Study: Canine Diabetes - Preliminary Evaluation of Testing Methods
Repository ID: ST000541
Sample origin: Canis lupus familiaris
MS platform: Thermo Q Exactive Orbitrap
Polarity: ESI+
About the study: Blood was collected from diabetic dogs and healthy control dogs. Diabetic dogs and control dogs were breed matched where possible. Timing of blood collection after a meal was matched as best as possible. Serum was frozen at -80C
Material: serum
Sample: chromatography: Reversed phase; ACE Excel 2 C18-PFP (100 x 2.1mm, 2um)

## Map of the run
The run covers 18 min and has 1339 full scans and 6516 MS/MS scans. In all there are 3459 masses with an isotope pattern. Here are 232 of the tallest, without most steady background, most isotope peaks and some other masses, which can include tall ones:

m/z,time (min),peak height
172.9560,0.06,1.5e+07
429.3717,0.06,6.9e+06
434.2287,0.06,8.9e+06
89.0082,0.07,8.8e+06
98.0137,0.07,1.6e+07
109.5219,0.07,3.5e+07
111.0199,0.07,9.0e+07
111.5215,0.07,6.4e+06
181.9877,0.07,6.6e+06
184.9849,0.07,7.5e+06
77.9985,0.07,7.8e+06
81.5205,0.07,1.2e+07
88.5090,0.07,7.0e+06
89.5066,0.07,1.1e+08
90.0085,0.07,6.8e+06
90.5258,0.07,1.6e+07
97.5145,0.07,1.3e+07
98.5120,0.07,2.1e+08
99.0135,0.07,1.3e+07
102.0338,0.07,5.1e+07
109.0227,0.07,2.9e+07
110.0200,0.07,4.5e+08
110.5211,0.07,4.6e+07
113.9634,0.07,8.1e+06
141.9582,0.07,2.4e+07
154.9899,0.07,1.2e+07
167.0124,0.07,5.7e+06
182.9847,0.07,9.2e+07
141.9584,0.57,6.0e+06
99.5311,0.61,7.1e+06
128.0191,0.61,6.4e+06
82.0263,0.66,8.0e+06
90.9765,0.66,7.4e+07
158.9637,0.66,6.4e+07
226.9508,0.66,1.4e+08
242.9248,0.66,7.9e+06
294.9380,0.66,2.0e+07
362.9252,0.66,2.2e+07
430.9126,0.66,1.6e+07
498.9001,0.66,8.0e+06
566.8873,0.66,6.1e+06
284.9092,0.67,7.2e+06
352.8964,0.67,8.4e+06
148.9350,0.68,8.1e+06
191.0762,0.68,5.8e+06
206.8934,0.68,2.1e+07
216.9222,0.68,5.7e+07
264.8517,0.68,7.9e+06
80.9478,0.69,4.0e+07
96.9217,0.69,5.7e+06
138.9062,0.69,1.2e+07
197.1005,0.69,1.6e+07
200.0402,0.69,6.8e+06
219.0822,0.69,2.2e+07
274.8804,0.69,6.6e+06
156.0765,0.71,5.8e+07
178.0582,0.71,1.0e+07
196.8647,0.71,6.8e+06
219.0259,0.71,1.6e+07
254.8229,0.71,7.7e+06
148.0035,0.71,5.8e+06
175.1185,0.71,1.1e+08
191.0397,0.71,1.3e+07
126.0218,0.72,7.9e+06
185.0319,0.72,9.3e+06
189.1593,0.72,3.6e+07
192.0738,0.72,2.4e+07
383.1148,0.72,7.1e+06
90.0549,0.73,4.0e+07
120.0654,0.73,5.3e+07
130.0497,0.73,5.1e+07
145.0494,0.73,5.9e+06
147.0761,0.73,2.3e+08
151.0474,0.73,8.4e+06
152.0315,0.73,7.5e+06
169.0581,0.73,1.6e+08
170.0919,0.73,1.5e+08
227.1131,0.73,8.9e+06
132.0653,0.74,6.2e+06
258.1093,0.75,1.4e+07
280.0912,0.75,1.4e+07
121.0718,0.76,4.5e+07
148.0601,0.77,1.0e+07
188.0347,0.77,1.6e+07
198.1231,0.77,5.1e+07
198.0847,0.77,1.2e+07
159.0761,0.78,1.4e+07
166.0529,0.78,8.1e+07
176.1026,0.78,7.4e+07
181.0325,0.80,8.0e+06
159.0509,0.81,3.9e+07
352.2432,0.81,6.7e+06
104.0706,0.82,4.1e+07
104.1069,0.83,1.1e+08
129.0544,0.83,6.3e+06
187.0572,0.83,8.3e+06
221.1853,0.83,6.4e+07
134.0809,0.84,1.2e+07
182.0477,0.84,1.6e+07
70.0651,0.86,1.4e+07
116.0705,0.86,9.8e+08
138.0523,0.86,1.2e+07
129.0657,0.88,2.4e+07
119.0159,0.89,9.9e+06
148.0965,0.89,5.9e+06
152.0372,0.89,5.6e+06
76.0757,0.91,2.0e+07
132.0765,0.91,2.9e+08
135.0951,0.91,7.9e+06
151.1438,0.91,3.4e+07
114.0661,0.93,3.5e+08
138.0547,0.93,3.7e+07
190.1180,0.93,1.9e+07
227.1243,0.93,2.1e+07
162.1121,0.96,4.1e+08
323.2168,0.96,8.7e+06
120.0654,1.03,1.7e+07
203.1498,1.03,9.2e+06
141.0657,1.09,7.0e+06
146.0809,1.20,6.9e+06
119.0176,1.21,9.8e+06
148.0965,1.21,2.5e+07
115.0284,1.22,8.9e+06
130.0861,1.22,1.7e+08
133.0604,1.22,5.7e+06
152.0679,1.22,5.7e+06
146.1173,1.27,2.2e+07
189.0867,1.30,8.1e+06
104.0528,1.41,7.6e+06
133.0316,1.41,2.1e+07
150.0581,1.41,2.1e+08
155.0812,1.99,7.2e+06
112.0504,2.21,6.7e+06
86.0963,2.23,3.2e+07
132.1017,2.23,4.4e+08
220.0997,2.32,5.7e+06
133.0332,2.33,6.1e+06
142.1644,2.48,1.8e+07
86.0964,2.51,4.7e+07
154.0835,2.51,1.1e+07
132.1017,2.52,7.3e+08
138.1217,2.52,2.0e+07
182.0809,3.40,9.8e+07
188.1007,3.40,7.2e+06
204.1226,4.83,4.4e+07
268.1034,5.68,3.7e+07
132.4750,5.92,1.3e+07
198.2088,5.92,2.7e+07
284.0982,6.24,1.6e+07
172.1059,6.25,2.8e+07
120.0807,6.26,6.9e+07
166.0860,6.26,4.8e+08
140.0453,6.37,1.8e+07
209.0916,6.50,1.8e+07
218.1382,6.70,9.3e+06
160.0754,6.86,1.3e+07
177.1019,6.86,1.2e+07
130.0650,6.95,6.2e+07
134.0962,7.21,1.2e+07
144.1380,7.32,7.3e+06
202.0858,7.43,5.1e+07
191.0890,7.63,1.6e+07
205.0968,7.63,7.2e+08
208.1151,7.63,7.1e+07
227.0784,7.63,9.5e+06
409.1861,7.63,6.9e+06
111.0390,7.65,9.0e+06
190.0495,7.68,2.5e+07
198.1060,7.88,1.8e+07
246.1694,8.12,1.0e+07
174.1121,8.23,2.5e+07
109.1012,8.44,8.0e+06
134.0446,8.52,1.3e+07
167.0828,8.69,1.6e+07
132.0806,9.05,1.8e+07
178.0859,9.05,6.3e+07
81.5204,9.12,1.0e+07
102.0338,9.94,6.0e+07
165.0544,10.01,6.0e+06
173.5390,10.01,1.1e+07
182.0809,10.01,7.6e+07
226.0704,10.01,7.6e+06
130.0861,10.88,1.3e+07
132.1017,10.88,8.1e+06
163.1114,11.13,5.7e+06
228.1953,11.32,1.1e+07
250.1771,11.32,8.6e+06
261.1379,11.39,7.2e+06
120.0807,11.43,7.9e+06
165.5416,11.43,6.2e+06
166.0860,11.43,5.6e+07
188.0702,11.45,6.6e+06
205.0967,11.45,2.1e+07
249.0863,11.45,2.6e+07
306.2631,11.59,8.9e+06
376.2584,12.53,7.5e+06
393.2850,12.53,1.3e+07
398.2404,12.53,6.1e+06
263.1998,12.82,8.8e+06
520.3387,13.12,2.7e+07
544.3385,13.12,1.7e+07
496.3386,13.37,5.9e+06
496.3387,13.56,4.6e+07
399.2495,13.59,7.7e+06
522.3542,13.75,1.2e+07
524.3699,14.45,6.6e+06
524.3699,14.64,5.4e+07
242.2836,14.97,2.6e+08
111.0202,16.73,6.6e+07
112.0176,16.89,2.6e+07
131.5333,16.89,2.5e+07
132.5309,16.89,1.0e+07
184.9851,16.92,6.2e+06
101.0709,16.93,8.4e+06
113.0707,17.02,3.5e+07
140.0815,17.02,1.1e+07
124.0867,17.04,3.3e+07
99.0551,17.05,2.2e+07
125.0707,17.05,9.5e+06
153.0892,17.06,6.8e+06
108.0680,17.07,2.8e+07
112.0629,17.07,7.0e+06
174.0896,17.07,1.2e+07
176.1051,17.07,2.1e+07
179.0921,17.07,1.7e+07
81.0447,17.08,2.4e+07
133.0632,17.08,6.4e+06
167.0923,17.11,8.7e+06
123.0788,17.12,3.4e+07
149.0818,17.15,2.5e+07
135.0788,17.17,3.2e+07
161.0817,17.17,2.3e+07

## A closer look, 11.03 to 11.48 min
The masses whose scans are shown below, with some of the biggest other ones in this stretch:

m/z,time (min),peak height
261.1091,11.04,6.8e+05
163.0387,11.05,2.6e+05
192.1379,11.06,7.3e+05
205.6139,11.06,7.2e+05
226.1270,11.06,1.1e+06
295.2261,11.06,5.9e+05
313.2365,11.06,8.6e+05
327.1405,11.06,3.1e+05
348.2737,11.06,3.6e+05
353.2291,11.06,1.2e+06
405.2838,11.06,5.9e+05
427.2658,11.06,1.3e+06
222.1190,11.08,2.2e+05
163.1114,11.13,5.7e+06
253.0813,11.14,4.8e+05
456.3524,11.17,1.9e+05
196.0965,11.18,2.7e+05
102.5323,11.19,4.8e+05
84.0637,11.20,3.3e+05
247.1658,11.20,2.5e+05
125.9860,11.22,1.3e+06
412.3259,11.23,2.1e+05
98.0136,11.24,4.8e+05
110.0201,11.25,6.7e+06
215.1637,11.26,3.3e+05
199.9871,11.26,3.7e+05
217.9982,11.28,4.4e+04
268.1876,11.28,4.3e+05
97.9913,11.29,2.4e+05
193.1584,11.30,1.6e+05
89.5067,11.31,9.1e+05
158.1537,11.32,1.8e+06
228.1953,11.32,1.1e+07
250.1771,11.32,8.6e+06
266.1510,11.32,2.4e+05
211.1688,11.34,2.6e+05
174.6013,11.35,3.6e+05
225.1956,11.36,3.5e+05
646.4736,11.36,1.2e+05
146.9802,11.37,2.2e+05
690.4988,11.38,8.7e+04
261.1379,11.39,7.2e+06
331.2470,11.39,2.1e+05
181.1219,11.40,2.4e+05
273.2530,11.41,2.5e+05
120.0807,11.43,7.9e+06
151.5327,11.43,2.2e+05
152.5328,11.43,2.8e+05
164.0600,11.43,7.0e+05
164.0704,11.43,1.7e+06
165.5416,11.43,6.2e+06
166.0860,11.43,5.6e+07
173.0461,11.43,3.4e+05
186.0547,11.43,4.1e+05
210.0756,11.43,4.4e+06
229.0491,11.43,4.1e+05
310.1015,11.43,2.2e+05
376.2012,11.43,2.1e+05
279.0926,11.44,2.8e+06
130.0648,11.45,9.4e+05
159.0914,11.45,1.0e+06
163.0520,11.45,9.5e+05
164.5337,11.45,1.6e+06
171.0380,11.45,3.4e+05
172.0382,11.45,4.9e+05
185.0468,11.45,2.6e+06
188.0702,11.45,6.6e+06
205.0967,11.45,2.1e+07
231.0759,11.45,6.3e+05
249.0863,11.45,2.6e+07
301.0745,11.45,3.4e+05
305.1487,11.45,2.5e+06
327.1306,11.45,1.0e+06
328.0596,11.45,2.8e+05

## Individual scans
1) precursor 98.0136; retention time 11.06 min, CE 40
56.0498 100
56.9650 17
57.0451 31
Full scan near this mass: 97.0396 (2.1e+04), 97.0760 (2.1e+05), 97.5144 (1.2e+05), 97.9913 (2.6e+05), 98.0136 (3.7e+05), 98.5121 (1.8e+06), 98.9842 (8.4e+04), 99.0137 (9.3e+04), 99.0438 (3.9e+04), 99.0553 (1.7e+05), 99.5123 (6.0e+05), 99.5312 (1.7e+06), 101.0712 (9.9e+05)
No formula scored well. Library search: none. The spectrum may be mixed.

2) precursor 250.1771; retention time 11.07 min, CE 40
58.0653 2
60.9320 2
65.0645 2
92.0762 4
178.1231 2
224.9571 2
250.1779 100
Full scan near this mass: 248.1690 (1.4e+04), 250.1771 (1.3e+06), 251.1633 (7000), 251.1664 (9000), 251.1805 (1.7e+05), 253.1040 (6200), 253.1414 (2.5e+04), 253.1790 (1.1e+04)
The ion is C13H25NNaO2+. Another ion of the same compound would help confirm this.

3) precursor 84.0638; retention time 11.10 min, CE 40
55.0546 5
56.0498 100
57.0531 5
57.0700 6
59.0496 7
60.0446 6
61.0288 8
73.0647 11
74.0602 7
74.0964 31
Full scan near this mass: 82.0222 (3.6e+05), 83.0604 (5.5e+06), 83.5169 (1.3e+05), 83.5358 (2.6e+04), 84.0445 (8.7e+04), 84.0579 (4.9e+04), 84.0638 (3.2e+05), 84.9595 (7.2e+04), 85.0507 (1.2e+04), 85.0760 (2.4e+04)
Ion C4H7N2+, likely [M+H]+ of C4H6N2; structure open. What was isolated is the M+1 isotope of that ion.

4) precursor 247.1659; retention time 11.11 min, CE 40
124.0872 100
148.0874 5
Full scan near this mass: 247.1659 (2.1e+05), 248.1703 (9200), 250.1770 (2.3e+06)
Fragments: 148.0874 C8H10N3+, 124.0872 C6H10N3+. Ion formula probably C12H19N6+.

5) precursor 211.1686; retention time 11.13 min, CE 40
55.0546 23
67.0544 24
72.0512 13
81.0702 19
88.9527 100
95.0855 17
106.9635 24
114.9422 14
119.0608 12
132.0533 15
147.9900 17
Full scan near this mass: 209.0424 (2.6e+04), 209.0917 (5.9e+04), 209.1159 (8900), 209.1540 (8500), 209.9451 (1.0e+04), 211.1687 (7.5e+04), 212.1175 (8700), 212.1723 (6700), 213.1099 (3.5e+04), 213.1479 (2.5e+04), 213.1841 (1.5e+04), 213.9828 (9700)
Ion formula probably C13H23O2+. This scan alone may not settle the call. Some main peaks are unassigned, so the spectrum may be mixed.

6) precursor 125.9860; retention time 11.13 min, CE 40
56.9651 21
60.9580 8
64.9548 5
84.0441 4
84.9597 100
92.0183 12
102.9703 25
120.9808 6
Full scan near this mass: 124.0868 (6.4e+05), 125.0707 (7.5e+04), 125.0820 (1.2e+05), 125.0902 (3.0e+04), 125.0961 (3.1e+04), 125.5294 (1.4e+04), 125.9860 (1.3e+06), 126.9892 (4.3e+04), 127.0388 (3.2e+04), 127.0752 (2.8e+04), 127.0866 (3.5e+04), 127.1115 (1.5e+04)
Likely inorganic or metal-containing ion.

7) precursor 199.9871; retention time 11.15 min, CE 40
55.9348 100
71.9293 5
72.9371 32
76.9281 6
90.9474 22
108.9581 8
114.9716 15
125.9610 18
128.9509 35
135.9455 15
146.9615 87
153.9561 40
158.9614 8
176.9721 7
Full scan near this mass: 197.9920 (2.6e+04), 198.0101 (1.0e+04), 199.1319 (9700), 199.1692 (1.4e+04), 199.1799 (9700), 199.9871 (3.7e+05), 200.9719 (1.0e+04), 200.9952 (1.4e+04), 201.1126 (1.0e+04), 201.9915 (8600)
Likely inorganic or metal-containing ion.

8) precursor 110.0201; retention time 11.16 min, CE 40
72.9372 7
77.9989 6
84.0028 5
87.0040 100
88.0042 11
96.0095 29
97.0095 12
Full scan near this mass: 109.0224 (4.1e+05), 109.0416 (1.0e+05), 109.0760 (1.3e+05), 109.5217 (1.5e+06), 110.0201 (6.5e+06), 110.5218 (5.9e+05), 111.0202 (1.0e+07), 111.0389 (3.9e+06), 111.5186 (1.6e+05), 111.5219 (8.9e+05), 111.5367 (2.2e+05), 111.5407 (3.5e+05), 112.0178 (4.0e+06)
Likely inorganic or metal-containing ion.

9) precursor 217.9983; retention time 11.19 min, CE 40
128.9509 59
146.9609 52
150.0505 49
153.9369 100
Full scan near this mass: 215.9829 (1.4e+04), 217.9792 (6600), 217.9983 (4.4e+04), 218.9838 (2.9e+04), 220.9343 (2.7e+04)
Likely inorganic or metal-containing ion.

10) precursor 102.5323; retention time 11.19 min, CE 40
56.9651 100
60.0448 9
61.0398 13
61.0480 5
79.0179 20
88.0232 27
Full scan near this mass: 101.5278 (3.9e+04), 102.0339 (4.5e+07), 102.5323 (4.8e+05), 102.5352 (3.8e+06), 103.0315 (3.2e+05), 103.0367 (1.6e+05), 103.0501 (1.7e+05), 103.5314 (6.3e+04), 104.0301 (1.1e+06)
No formula scored well. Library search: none. The spectrum may be mixed.

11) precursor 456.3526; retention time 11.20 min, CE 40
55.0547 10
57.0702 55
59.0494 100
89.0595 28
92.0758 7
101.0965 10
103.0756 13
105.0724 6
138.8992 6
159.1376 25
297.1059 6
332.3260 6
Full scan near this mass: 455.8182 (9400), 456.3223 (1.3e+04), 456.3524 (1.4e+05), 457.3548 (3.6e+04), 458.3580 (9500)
Assigned ions: 159.1376 C9H19O2+, 89.0595 C4H9O2+, 59.0494 C3H7O+, 57.0702 C4H9+. Ion C22H50NO8+, likely [M+NH4]+ of C22H46O8; structure open. Class: Organooxygen compounds.

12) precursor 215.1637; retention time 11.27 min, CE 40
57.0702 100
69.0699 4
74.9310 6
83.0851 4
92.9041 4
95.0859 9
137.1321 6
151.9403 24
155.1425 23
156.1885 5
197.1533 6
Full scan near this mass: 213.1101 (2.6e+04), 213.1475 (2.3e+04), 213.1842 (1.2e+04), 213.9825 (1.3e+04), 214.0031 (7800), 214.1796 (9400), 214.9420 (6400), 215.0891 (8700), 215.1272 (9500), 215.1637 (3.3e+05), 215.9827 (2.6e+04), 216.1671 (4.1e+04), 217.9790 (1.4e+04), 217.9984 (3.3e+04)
Assigned product ions: 197.1533 C12H21O2+, 155.1425 C10H19O+, 95.0859 C7H11+, 57.0702 C4H9+. Ion C12H23O3+, likely [M+H]+ of C12H22O3; structure open.

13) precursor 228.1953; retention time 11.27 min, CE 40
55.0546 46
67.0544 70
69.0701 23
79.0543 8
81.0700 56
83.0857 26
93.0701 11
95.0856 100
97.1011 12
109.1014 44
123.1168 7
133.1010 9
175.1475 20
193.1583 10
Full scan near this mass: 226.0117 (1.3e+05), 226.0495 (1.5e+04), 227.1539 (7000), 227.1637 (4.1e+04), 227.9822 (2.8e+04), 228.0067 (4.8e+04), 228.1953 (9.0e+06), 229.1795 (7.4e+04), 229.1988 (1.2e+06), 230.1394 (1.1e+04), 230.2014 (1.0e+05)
This mass peaks at the same time as that of scan 2, and the two masses fit one molecule, C13H25NO2, as [M+Na]+ there and [M+H]+ here. The ion is then C13H26NO2+.

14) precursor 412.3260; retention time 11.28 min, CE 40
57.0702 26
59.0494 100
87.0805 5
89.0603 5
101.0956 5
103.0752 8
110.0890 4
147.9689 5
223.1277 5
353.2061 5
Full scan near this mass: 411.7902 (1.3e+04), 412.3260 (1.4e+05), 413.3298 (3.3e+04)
No formula scored well. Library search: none.

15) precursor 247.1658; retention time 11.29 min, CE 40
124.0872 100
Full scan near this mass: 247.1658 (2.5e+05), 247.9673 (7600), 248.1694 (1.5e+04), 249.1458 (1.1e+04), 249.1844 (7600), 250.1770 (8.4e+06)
The ion is C12H19N6+.

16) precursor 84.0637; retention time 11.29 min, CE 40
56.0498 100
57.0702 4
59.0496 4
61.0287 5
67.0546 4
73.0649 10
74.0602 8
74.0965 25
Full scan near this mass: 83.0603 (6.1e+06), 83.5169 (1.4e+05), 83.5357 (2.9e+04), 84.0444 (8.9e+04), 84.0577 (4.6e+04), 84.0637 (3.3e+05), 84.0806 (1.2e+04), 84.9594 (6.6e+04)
Ion C4H7N2+, likely [M+H]+ of C4H6N2; structure open. What was isolated is the M+1 isotope of that ion. The spectrum may be mixed.

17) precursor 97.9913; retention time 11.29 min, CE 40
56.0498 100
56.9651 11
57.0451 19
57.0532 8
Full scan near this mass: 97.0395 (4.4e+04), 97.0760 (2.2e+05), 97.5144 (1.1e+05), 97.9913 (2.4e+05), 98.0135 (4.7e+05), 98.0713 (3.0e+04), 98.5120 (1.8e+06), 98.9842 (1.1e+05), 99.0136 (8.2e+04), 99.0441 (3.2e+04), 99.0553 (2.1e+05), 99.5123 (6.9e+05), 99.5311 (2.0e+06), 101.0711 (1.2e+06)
No formula scored well. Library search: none. The spectrum may be mixed.

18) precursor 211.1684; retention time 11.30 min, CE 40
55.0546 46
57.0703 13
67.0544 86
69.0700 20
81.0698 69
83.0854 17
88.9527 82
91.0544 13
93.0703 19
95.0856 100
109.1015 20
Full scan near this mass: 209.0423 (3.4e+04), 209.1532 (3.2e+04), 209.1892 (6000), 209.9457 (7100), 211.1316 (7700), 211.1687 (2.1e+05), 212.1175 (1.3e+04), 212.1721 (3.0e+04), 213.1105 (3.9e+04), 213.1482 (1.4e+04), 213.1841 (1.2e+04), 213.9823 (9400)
Peaks explained: 95.0856 C7H11+, 81.0698 C6H9+, 67.0544 C5H7+. The ion is C13H23O2+.

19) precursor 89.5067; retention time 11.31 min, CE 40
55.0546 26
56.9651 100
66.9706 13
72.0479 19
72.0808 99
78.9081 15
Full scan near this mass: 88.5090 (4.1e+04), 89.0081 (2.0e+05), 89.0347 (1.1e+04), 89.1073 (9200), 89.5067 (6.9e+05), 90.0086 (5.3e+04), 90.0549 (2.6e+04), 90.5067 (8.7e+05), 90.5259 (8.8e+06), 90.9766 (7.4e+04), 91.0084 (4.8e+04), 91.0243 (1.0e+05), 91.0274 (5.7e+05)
No formula scored well. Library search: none.

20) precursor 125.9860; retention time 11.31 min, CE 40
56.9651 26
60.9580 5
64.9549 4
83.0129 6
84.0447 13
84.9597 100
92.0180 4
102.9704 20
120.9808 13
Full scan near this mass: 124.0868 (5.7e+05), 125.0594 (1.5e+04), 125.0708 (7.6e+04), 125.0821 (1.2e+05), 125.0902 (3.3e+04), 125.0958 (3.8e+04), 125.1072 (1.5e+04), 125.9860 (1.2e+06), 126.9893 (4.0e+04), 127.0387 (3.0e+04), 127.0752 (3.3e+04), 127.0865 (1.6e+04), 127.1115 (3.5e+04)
Reads as calcium adduct ion (CaC3H4NO2+).

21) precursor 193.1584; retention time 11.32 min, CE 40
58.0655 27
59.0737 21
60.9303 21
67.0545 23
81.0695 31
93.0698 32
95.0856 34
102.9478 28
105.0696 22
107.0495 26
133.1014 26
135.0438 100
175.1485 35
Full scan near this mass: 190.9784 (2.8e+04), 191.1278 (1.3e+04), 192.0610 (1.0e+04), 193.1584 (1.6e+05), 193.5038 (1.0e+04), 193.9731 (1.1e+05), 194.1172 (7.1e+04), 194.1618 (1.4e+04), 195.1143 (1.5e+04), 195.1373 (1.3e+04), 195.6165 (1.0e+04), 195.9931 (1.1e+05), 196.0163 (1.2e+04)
Neutral losses: H2O to 175.1485. The ion is C13H21O+.

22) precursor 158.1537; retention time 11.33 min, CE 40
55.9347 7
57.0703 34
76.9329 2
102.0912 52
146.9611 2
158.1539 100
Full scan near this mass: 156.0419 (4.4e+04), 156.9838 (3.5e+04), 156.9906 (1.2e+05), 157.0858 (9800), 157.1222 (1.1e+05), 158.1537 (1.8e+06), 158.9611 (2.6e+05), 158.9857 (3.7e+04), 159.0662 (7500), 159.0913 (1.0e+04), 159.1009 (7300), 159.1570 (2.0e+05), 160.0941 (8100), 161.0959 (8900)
Assigned product ions: 102.0912 C5H12NO+, 57.0703 C4H9+. Ion C9H20NO+, likely [M+H]+ of C9H19NO; structure open.

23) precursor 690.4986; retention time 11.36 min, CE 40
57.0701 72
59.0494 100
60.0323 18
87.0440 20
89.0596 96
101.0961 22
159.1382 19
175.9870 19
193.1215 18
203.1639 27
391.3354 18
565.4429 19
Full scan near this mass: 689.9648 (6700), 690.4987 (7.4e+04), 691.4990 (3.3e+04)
No formula scored well. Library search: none.

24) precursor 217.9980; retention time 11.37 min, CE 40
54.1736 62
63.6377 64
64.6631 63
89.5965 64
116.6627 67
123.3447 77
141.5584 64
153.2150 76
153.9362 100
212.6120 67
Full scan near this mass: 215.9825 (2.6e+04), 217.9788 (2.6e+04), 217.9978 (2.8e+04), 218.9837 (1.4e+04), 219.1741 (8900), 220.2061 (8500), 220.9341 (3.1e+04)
Likely inorganic or metal-containing ion. This scan alone may not settle the call.

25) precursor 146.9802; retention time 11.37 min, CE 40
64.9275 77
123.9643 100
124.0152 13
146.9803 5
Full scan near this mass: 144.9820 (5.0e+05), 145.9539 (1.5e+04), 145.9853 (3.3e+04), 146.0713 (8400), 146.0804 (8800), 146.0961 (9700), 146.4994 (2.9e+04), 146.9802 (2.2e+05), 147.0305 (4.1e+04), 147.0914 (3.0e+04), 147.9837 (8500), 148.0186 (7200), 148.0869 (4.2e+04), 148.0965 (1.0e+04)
Likely inorganic or metal-containing ion.

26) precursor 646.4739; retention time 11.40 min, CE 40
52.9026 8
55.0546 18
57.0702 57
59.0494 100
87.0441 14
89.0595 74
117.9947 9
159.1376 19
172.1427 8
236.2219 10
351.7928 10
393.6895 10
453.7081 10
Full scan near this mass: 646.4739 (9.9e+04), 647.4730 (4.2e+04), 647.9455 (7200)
No formula scored well. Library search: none.

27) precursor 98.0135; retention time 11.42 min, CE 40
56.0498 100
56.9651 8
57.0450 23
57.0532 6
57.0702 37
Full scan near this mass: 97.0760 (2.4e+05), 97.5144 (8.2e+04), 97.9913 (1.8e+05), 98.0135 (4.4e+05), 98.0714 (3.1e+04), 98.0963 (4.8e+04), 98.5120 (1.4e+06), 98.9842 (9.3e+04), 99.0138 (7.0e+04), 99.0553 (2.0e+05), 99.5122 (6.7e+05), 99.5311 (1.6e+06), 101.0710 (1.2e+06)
No formula scored well. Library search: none. The spectrum may be mixed.

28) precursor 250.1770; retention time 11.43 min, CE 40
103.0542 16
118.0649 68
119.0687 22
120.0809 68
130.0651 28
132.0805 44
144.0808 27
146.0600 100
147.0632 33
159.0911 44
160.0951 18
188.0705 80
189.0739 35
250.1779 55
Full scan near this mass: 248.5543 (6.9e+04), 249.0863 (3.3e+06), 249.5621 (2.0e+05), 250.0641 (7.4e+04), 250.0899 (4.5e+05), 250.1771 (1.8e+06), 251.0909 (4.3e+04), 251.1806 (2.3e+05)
The ion is C13H25NNaO2+. Another ion of the same compound would help confirm this. Some main peaks are unassigned, so the spectrum may be mixed.

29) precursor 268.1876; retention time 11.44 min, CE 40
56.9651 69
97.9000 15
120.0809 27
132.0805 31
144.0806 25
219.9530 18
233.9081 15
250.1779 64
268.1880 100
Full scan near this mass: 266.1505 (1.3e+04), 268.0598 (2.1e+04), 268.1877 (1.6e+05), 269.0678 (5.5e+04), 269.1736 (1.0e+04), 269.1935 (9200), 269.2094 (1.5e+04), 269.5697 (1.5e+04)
Neutral losses: H2O to 250.1779. No formula scored well. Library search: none.

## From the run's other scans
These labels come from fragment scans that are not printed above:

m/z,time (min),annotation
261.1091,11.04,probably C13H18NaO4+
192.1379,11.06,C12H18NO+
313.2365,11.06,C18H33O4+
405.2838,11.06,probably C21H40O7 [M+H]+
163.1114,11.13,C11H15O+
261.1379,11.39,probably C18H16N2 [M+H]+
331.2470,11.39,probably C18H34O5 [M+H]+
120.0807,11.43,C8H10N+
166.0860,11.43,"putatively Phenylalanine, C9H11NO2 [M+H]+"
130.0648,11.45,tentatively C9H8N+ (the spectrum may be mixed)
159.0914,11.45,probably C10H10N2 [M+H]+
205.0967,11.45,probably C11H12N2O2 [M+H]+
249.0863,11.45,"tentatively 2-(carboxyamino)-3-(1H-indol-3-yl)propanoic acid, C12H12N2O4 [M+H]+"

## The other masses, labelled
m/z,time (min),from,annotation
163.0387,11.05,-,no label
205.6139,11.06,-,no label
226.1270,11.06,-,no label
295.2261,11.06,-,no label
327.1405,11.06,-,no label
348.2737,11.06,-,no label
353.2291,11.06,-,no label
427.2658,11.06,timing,probably [M+Na]+ of the molecule that gives 405.2838 (C21H40O7)
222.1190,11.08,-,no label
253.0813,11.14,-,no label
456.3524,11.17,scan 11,probably C22H46O8 [M+NH4]+
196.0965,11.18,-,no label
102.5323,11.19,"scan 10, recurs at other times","no label (perhaps background, or a peak's tail)"
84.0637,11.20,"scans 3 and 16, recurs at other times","perhaps an isotope peak of C4H7N2+ (perhaps background, or a peak's tail)"
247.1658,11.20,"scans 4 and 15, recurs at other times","tentatively C12H19N6+ (perhaps background, or a peak's tail)"
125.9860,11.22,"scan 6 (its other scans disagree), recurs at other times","probably an inorganic or metal-containing ion (perhaps background, or a peak's tail)"
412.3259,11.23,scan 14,no label
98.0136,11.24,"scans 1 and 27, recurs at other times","no label (perhaps background, or a peak's tail)"
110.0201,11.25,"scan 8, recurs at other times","probably an inorganic or metal-containing ion (perhaps background, or a peak's tail)"
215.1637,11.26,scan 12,probably C12H22O3 [M+H]+
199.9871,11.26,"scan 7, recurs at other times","probably an inorganic or metal-containing ion (perhaps background, or a peak's tail)"
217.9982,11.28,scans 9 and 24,probably an inorganic or metal-containing ion
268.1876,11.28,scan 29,no label
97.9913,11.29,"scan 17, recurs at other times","no label (perhaps background, or a peak's tail)"
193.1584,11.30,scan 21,C13H21O+
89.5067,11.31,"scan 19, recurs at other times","no label (perhaps background, or a peak's tail)"
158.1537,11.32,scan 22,probably C9H19NO [M+H]+
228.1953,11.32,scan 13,"C13H26NO2+, which with 250.1771, 266.1510 and 211.1688 fits [M+H]+ of C13H25NO2"
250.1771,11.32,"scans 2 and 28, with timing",probably [M+Na]+ of the molecule that gives 228.1953 (C13H25NO2)
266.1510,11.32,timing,probably [M+K]+ of the molecule that gives 228.1953 (C13H25NO2)
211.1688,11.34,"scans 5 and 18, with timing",probably [M+H-NH3]+ of the molecule that gives 228.1953 (C13H25NO2)
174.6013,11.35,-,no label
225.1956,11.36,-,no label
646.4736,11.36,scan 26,no label
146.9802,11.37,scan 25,probably an inorganic or metal-containing ion
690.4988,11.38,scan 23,no label
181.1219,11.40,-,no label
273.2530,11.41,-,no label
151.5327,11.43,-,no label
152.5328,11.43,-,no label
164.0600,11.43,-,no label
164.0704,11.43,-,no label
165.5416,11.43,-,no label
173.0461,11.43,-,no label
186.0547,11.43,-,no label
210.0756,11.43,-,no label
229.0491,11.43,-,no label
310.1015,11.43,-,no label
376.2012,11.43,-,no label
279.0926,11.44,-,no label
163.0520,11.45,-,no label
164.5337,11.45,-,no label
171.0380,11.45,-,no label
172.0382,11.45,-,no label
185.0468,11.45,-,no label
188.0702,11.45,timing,probably [M+H-NH3]+ of the molecule that gives 205.0967 (C11H12N2O2)
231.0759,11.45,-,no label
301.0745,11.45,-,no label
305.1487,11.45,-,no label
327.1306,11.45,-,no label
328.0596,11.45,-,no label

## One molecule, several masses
- At 11.06 min, 2 masses probably come from one molecule, C21H40O7: 405.2838 [M+H]+ and 427.2658 [M+Na]+.
- At 11.32 min, 4 masses probably come from one molecule, C13H25NO2: 228.1953 [M+H]+, 250.1771 [M+Na]+, 266.1510 [M+K]+ and 211.1688 [M+H-NH3]+.
- At 11.45 min, 2 masses probably come from one molecule, C11H12N2O2: 205.0967 [M+H]+ and 188.0702 [M+H-NH3]+.